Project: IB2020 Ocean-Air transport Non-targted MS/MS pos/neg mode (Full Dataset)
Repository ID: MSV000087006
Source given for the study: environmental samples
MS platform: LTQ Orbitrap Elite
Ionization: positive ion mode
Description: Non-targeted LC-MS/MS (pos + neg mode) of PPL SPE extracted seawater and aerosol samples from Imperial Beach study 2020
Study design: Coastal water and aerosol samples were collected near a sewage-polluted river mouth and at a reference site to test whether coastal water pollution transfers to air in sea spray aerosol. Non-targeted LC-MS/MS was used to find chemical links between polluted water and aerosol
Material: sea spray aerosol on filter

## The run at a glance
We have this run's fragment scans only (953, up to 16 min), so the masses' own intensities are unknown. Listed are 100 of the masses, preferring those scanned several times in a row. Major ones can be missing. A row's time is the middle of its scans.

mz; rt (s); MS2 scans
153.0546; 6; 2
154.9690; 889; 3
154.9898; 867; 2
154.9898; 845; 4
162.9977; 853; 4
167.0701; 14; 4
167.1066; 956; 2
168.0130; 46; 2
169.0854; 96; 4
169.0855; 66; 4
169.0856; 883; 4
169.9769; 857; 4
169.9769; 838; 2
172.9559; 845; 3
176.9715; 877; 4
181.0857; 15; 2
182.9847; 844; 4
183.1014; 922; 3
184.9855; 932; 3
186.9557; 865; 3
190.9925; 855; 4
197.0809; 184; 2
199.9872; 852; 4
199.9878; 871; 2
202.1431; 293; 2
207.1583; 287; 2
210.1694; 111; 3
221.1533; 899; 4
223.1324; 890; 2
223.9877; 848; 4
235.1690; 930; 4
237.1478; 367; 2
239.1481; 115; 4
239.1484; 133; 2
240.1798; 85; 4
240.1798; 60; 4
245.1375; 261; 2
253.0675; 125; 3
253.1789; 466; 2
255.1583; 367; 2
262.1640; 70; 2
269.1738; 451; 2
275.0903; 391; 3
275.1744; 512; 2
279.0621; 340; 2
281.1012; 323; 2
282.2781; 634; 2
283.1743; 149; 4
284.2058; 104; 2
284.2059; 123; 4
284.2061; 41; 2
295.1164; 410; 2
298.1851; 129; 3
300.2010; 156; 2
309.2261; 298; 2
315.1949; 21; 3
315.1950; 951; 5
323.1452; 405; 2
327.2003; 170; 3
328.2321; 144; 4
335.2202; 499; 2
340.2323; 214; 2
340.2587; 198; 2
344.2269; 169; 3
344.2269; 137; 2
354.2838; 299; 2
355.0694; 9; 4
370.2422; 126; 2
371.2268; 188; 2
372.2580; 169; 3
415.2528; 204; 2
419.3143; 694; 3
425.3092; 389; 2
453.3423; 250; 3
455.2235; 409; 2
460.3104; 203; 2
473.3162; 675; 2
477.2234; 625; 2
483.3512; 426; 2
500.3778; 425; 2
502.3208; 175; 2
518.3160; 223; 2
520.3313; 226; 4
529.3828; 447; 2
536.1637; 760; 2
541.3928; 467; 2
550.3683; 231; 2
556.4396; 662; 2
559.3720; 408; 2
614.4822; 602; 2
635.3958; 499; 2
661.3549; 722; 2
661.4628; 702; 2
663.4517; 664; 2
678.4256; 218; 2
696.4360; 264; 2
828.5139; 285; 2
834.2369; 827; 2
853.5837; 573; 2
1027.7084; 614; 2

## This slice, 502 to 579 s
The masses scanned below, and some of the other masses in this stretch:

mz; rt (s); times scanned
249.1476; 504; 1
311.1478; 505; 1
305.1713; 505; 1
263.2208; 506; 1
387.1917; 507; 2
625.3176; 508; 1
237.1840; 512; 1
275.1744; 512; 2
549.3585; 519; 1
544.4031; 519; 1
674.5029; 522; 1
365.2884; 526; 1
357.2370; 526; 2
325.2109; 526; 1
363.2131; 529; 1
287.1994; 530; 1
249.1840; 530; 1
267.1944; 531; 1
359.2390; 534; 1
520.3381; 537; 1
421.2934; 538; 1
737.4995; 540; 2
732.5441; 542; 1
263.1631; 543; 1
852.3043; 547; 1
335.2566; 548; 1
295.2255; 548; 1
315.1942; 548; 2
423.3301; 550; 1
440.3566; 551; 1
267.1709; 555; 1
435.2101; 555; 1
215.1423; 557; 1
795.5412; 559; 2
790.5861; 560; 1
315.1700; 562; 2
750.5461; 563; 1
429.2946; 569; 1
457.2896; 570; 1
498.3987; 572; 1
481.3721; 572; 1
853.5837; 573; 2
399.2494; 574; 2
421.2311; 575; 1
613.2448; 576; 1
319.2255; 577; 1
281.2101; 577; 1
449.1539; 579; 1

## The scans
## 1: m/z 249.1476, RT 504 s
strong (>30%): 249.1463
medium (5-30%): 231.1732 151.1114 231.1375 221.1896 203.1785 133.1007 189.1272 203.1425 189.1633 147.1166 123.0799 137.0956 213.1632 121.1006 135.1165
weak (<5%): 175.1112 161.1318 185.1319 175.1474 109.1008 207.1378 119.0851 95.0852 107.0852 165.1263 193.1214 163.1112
C15H21O3+; most likely C15H20O3 as [M+H]+. No structure assigned.
Assigned peaks: 249.1463 C15H21O3+ precursor | 231.1375 C15H19O2+ | 207.1378 C13H19O2+ | 203.1425 C14H19O+ | 193.1214 C12H17O2+ | 189.1272 C13H17O+ | 185.1319 C14H17+ | 175.1474 C13H19+ | 175.1112 C12H15O+ | 165.1263 C11H17O+ | 163.1112 C11H15O+ | 161.1318 C12H17+ | 151.1114 C10H15O+ | 147.1166 C11H15+ | 137.0956 C9H13O+ | 135.1165 C10H15+ | 133.1007 C10H13+ | 123.0799 C8H11O+ | 121.1006 C9H13+ | 119.0851 C9H11+ | 109.1008 C8H13+ | 107.0852 C8H11+ | 95.0852 C7H11+

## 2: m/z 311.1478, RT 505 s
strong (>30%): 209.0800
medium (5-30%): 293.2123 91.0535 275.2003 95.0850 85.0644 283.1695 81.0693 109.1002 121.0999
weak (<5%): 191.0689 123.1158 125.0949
Tentative composition C16H23O6+.
Assigned peaks: 209.0800 C11H13O4+ | 191.0689 C11H11O3+ | 125.0949 C8H13O+ | 123.1158 C9H15+ | 121.0999 C9H13+ | 109.1002 C8H13+ | 95.0850 C7H11+ | 91.0535 C7H7+ | 85.0644 C5H9O+ | 81.0693 C6H9+

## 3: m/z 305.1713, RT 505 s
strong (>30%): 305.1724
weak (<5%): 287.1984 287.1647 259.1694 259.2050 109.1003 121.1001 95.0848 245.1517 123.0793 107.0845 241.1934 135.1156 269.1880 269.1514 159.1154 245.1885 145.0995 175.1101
Tentative composition C16H26NaO4+. This scan alone may not settle the call.

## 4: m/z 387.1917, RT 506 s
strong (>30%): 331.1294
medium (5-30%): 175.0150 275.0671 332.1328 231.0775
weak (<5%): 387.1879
Tentative composition C21H32KO4+. Another ion of the same compound would help confirm this.
Assigned peaks: 387.1879 C21H32KO4+ precursor | 331.1294 C17H24KO4+ | 275.0671 C13H16KO4+ | 231.0775 C12H16KO2+ | 175.0150 C8H8KO2+

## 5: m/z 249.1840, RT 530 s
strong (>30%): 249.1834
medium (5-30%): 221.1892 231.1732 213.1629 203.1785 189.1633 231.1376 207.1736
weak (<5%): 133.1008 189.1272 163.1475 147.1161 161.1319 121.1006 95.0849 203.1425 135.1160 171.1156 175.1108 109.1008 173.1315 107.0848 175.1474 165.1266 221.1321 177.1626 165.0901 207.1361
Ion formula C16H25O2+; adduct and structure open.
Assigned peaks: 249.1834 C16H25O2+ precursor | 231.1732 C16H23O+ | 221.1892 C15H25O+ | 213.1629 C16H21+ | 207.1736 C14H23O+ | 203.1785 C15H23+ | 203.1425 C14H19O+ | 189.1633 C14H21+ | 189.1272 C13H17O+ | 177.1626 C13H21+ | 175.1474 C13H19+ | 175.1108 C12H15O+ | 173.1315 C13H17+ | 171.1156 C13H15+ | 165.1266 C11H17O+ | 165.0901 C10H13O2+ | 163.1475 C12H19+ | 161.1319 C12H17+ | 147.1161 C11H15+ | 135.1160 C10H15+ | 133.1008 C10H13+ | 121.1006 C9H13+ | 109.1008 C8H13+ | 107.0848 C8H11+ | 95.0849 C7H11+

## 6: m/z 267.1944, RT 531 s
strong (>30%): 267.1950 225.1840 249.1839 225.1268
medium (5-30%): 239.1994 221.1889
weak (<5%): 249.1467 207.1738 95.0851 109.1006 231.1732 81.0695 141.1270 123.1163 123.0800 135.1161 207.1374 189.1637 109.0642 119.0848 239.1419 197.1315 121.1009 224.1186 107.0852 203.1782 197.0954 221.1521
Ion formula C16H27O3+; adduct and structure open.
Assigned peaks: 267.1950 C16H27O3+ precursor | 249.1839 C16H25O2+ | 239.1994 C15H27O2+ | 231.1732 C16H23O+ | 225.1840 C14H25O2+ | 221.1889 C15H25O+ | 221.1521 C14H21O2+ | 207.1738 C14H23O+ | 207.1374 C13H19O2+ | 203.1782 C15H23+ | 197.1315 C15H17+ | 189.1637 C14H21+ | 141.1270 C9H17O+ | 135.1161 C10H15+ | 123.1163 C9H15+ | 123.0800 C8H11O+ | 121.1009 C9H13+ | 119.0848 C9H11+ | 109.1006 C8H13+ | 109.0642 C7H9O+ | 107.0852 C8H11+ | 95.0851 C7H11+ | 81.0695 C6H9+

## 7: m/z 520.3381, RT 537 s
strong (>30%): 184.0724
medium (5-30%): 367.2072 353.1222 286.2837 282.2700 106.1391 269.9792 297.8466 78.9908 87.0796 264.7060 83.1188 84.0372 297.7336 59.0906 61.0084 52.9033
Probably LPC 18:2, C26H50NO7P, as [M+H]+.
Assigned peaks: 184.0724 C5H15NO4P+ | 87.0796 C5H11O+

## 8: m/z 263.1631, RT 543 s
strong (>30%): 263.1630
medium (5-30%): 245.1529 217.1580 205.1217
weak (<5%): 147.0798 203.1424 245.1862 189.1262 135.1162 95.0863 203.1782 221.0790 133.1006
C16H23O3+; most likely C16H22O3 as [M+H]+. No structure assigned.
Assigned peaks: 263.1630 C16H23O3+ precursor | 245.1529 C16H21O2+ | 217.1580 C15H21O+ | 205.1217 C13H17O2+ | 203.1424 C14H19O+ | 189.1262 C13H17O+ | 147.0798 C10H11O+ | 135.1162 C10H15+ | 133.1006 C10H13+

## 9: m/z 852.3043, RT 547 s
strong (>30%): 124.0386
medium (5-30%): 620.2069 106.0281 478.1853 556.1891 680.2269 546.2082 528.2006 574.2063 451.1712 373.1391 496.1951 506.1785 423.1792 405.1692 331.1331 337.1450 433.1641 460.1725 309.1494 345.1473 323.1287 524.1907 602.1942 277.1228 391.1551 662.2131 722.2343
Losses from the precursor: C12H20O10 to 528.2006. Low-mass fragments fit 124.0386 C6H6NO2+.

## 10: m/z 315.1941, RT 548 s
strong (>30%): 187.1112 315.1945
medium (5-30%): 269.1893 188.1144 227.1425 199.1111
[M+H]+, C20H26O3, CC(C)c1ccc2c(c1)C(=O)CC1C(C)(C(=O)O)CCCC21C, 1,4a-dimethyl-9-oxo-7-propan-2-yl-3,4,10,10a-tetrahydro-2H-phenanthrene-1-carboxylic acid [level 2].
Assigned peaks: 315.1945 C20H27O3+ precursor | 269.1893 C19H25O+ | 227.1425 C16H19O+ | 199.1111 C14H15O+ | 187.1112 C13H15O+

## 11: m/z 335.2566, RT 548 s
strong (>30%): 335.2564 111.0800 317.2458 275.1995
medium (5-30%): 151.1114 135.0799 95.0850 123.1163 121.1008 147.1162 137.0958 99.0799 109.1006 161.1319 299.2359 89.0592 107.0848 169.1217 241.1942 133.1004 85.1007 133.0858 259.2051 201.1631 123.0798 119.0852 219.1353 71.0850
C21H35O3+; most likely C21H34O3 as [M+H]+. No structure assigned.
Assigned peaks: 335.2564 C21H35O3+ precursor | 317.2458 C21H33O2+ | 299.2359 C21H31O+ | 275.1995 C18H27O2+ | 259.2051 C18H27O+ | 241.1942 C18H25+ | 201.1631 C15H21+ | 169.1217 C10H17O2+ | 161.1319 C12H17+ | 151.1114 C10H15O+ | 147.1162 C11H15+ | 137.0958 C9H13O+ | 135.0799 C9H11O+ | 133.1004 C10H13+ | 123.1163 C9H15+ | 123.0798 C8H11O+ | 121.1008 C9H13+ | 119.0852 C9H11+ | 111.0800 C7H11O+ | 109.1006 C8H13+ | 107.0848 C8H11+ | 99.0799 C6H11O+ | 95.0850 C7H11+ | 85.1007 C6H13+ | 71.0850 C5H11+

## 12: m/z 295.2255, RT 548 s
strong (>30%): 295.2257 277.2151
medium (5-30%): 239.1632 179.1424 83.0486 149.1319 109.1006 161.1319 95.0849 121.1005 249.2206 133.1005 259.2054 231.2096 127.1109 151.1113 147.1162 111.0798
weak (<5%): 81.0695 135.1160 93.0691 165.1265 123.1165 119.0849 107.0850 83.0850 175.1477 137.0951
C18H31O3+; most likely C18H30O3 as [M+H]+. No structure assigned.
Assigned peaks: 295.2257 C18H31O3+ precursor | 277.2151 C18H29O2+ | 259.2054 C18H27O+ | 249.2206 C17H29O+ | 239.1632 C14H23O3+ | 231.2096 C17H27+ | 179.1424 C12H19O+ | 175.1477 C13H19+ | 165.1265 C11H17O+ | 161.1319 C12H17+ | 151.1113 C10H15O+ | 149.1319 C11H17+ | 147.1162 C11H15+ | 137.0951 C9H13O+ | 135.1160 C10H15+ | 133.1005 C10H13+ | 127.1109 C8H15O+ | 123.1165 C9H15+ | 121.1005 C9H13+ | 119.0849 C9H11+ | 111.0798 C7H11O+ | 109.1006 C8H13+ | 107.0850 C8H11+ | 95.0849 C7H11+ | 93.0691 C7H9+ | 83.0850 C6H11+ | 83.0486 C5H7O+ | 81.0695 C6H9+

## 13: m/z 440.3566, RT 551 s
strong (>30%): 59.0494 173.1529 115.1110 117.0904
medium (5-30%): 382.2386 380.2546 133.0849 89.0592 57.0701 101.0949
C22H50NO7+; most likely C22H46O7 as [M+NH4]+. No structure assigned. Likely class: Organooxygen compounds.
Structure candidates for C22H46O7 [M+NH4]+, most likely first: CCCCOCC(C)OCC(C)OCC(C)OCC(C)OCC(C)OCC(C)O (0.44) | CCCCOC(C)COC(C)COC(C)COC(C)COC(C)COC(C)CO (0.14) | CC(C)COC(C)COC(C)COC(C)COC(C)COC(C)COC(C)CO (0.05) | none of these (0.37)
Assigned peaks: 173.1529 C10H21O2+ | 133.0849 C6H13O3+ | 117.0904 C6H13O2+ | 115.1110 C7H15O+ | 101.0949 C6H13O+ | 89.0592 C4H9O2+ | 59.0494 C3H7O+ | 57.0701 C4H9+

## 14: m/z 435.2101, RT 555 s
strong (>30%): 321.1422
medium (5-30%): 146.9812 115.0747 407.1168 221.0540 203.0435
C18H37NaO8P+; most likely C18H37O8P as [M+Na]+. No structure assigned.
Structure candidates for C18H37O8P [M+Na]+, most likely first: bis(2-butoxyethyl) 2-(4-oxobutoxy)ethyl phosphate, CCCCOCCOP(=O)(OCCOCCCC)OCCOCCCC=O (0.11) | CCCCOCCOP(=O)(OCCOCCCC)OCCOC(=O)CCC (in silico) (0.08) | CCCCOCCOP(=O)(OCCOCCCC)OCCOC(=O)C(C)C (in silico) (0.03) | none of these (0.78)
Assigned peaks: 321.1422 C12H27NaO6P+ | 221.0540 C6H15NaO5P+ | 203.0435 C6H13NaO4P+ | 146.9812 C2H5NaO4P+ | 115.0747 C6H11O2+

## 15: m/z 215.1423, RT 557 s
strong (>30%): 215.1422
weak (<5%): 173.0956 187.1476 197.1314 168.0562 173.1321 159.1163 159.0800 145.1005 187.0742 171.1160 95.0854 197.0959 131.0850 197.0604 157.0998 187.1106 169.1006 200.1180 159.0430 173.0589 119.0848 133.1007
Ion formula C15H19O+; adduct and structure open.
Assigned peaks: 215.1422 C15H19O+ precursor | 200.1180 C14H16O+• | 197.1314 C15H17+ | 187.1476 C14H19+ | 187.1106 C13H15O+ | 173.1321 C13H17+ | 173.0956 C12H13O+ | 171.1160 C13H15+ | 169.1006 C13H13+ | 159.1163 C12H15+ | 159.0800 C11H11O+ | 157.0998 C12H13+ | 145.1005 C11H13+ | 133.1007 C10H13+ | 131.0850 C10H11+ | 119.0848 C9H11+ | 95.0854 C7H11+

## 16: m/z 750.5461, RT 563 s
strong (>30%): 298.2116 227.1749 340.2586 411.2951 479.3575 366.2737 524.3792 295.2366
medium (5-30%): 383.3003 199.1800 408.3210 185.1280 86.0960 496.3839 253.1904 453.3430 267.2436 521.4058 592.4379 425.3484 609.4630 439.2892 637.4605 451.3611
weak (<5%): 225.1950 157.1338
C39H72N7O7+; most likely C39H71N7O7 as [M+H]+. No structure assigned.
Structure candidates for C39H71N7O7 [M+H]+, most likely first: CC(C)CC1NC(=O)C(C)NC(=O)C(CC(C)C)NC(=O)C(CC(C)C)NC(=O)C(CC(C)C)NC(=O)C(CC(C)C)NC(=O)C(CC(C)C)NC1=O (in silico) (0.13) | none of these (0.87)
Assigned peaks: 637.4605 C33H61N6O6+ | 592.4379 C27H58N7O7+ | 524.3792 C27H50N5O5+ | 521.4058 C31H55NO5+• | 496.3839 C26H50N5O4+ | 479.3575 C26H47N4O4+ | 439.2892 C22H39N4O5+ | 411.2951 C21H39N4O4+ | 408.3210 C23H42N3O3+ | 383.3003 C20H39N4O3+ | 366.2737 C20H36N3O3+ | 340.2586 C18H34N3O3+ | 298.2116 C15H28N3O3+ | 295.2366 C17H31N2O2+ | 253.1904 C14H25N2O2+ | 227.1749 C12H23N2O2+ | 225.1950 C13H25N2O+ | 199.1800 C11H23N2O+ | 185.1280 C9H17N2O2+ | 157.1338 C8H17N2O+ | 86.0960 C5H12N+

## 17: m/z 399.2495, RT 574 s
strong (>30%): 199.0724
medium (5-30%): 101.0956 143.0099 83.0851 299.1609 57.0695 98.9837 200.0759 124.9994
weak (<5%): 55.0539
Level 2: Tri(butoxyethyl)phosphate | C18H39O7P | [M+H]+ | CCCCOCCOP(=O)(OCCOCCCC)OCCOCCCC.
Assigned peaks: 299.1609 C12H28O6P+ | 199.0724 C6H16O5P+ | 143.0099 C2H8O5P+ | 124.9994 C2H6O4P+ | 101.0956 C6H13O+ | 98.9837 H4O4P+ | 83.0851 C6H11+ | 57.0695 C4H9+

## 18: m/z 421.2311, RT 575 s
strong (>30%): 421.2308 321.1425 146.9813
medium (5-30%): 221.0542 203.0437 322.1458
Appears at about the same time as scan 17, and the two masses fit one molecule, C18H39O7P, as [M+H]+ there and [M+Na]+ here. So this ion is probably C18H39NaO7P+.
Structure candidates for C18H39O7P [M+Na]+, most likely first: Tri(butoxyethyl)phosphate, CCCCOCCOP(=O)(OCCOCCCC)OCCOCCCC (0.17) | none of these (0.83)
Assigned peaks: 421.2308 C18H39NaO7P+ precursor | 321.1425 C12H27NaO6P+ | 221.0542 C6H15NaO5P+ | 203.0437 C6H13NaO4P+ | 146.9813 C2H5NaO4P+

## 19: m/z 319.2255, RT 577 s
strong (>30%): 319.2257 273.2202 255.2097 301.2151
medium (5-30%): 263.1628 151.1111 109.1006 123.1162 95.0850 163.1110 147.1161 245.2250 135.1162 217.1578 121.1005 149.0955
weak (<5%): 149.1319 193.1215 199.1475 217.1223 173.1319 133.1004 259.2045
C20H31O3+; most likely C20H30O3 as [M+H]+. No structure assigned.
Structure candidates, most likely first: Isosteviol, CC12CCC3C(CCC4C(C)(C(=O)O)CCCC34C)(CC1=O)C2 as [M+H]+ (0.12) | Steviol, C=C1CC23CCC4C(C)(C(=O)O)CCCC4(C)C2CCC1(O)C3 as [M+H]+ (0.09) | C=C1CCC2C(C)(C(=O)O)CCCC2(C)C1CCC(=CCO)CO as [M+H-H2O]+ (0.07) | CC(C)C1=CC2(O)CCC3C(C)(C)CCCC34C(=O)OC24CC1 as [M+H]+ (0.05) | none of these (0.67)
Assigned peaks: 319.2257 C20H31O3+ precursor | 301.2151 C20H29O2+ | 273.2202 C19H29O+ | 263.1628 C16H23O3+ | 259.2045 C18H27O+ | 255.2097 C19H27+ | 245.2250 C18H29+ | 217.1578 C15H21O+ | 217.1223 C14H17O2+ | 199.1475 C15H19+ | 193.1215 C12H17O2+ | 173.1319 C13H17+ | 163.1110 C11H15O+ | 151.1111 C10H15O+ | 149.1319 C11H17+ | 149.0955 C10H13O+ | 147.1161 C11H15+ | 135.1162 C10H15+ | 133.1004 C10H13+ | 123.1162 C9H15+ | 121.1005 C9H13+ | 109.1006 C8H13+ | 95.0850 C7H11+

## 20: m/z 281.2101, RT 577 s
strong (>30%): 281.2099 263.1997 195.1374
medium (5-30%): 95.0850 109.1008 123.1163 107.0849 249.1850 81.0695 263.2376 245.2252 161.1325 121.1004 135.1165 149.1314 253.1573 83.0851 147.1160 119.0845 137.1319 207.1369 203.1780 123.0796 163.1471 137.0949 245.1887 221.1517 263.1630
Ion formula C17H29O3+; adduct and structure open.
Assigned peaks: 281.2099 C17H29O3+ precursor | 263.1997 C17H27O2+ | 245.1887 C17H25O+ | 207.1369 C13H19O2+ | 203.1780 C15H23+ | 195.1374 C12H19O2+ | 163.1471 C12H19+ | 161.1325 C12H17+ | 149.1314 C11H17+ | 147.1160 C11H15+ | 137.1319 C10H17+ | 137.0949 C9H13O+ | 135.1165 C10H15+ | 123.1163 C9H15+ | 123.0796 C8H11O+ | 121.1004 C9H13+ | 119.0845 C9H11+ | 109.1008 C8H13+ | 107.0849 C8H11+ | 95.0850 C7H11+ | 83.0851 C6H11+ | 81.0695 C6H9+

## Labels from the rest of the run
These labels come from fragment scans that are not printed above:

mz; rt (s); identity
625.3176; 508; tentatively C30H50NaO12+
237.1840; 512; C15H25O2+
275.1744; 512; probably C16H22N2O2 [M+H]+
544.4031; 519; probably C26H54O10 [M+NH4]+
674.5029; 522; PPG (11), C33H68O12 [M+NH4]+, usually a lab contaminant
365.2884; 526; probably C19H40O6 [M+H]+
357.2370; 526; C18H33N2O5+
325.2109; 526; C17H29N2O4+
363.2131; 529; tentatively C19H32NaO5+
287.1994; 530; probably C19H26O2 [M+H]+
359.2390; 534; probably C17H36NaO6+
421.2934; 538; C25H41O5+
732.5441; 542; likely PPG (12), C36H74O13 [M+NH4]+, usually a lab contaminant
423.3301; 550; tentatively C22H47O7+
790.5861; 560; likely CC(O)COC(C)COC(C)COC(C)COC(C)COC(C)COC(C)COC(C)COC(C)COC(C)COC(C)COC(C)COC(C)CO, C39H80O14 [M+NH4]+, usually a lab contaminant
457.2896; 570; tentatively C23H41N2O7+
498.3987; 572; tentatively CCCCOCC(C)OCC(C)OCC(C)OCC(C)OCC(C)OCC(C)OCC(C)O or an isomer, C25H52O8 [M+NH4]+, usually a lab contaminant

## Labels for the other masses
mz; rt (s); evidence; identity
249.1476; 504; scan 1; probably C15H20O3 [M+H]+
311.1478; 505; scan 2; tentatively C16H23O6+
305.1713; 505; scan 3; tentatively C16H26NaO4+
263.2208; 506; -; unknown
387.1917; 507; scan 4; tentatively C21H32KO4+
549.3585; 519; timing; probably [M+Na]+ of the molecule that gives 544.4031 (C26H54O10)
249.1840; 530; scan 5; C16H25O2+
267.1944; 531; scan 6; C16H27O3+
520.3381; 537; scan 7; likely LPC 18:2, C26H50NO7P [M+H]+
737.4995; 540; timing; probably [M+Na]+ of the molecule that gives 732.5441 (likely PPG (12)), usually a lab contaminant
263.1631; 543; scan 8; probably C16H22O3 [M+H]+
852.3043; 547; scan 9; unknown
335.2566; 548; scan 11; probably C21H34O3 [M+H]+
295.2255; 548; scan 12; probably C18H30O3 [M+H]+
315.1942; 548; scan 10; putatively 1,4a-dimethyl-9-oxo-7-propan-2-yl-3,4,10,10a-tetrahydro-2H-phenanthrene-1-carboxylic acid, C20H26O3 [M+H]+
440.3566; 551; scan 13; probably C22H46O7 [M+NH4]+
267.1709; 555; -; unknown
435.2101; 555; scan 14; probably C18H37O8P [M+Na]+
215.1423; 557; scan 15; C15H19O+
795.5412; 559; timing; probably [M+Na]+ of the molecule that gives 790.5861 (C39H80O14), usually a lab contaminant
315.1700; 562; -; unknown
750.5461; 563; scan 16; probably C39H71N7O7 [M+H]+
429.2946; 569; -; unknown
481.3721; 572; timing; probably [M+H]+ of the molecule that gives 498.3987 (C25H52O8), usually a lab contaminant
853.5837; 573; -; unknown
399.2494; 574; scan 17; putatively Tri(butoxyethyl)phosphate, C18H39O7P [M+H]+, usually a lab contaminant
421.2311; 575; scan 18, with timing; probably [M+Na]+ of the molecule that gives 399.2494 (putatively Tri(butoxyethyl)phosphate), usually a lab contaminant
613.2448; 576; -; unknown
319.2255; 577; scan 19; probably C20H30O3 [M+H]+
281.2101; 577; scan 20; C17H29O3+
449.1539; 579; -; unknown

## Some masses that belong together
- At 519 s, 2 masses probably come from one molecule, C26H54O10: 544.4031 [M+NH4]+ and 549.3585 [M+Na]+.
- At 542 s, 2 masses probably come from one molecule, likely PPG (12) (C36H74O13), usually a lab contaminant: 732.5441 [M+NH4]+ and 737.4995 [M+Na]+.
- At 560 s, 2 masses probably come from one molecule, likely CC(O)COC(C)COC(C)COC(C)COC(C)COC(C)COC(C)COC(C)COC(C)COC(C)COC(C)COC(C)COC(C)CO (C39H80O14), usually a lab contaminant: 790.5861 [M+NH4]+ and 795.5412 [M+Na]+.
- At 572 s, 2 masses probably come from one molecule, tentatively CCCCOCC(C)OCC(C)OCC(C)OCC(C)OCC(C)OCC(C)OCC(C)O or an isomer (C25H52O8), usually a lab contaminant: 498.3987 [M+NH4]+ and 481.3721 [M+H]+.
- At 574 s, 2 masses probably come from one molecule, putatively Tri(butoxyethyl)phosphate (C18H39O7P), usually a lab contaminant: 399.2494 [M+H]+ and 421.2311 [M+Na]+.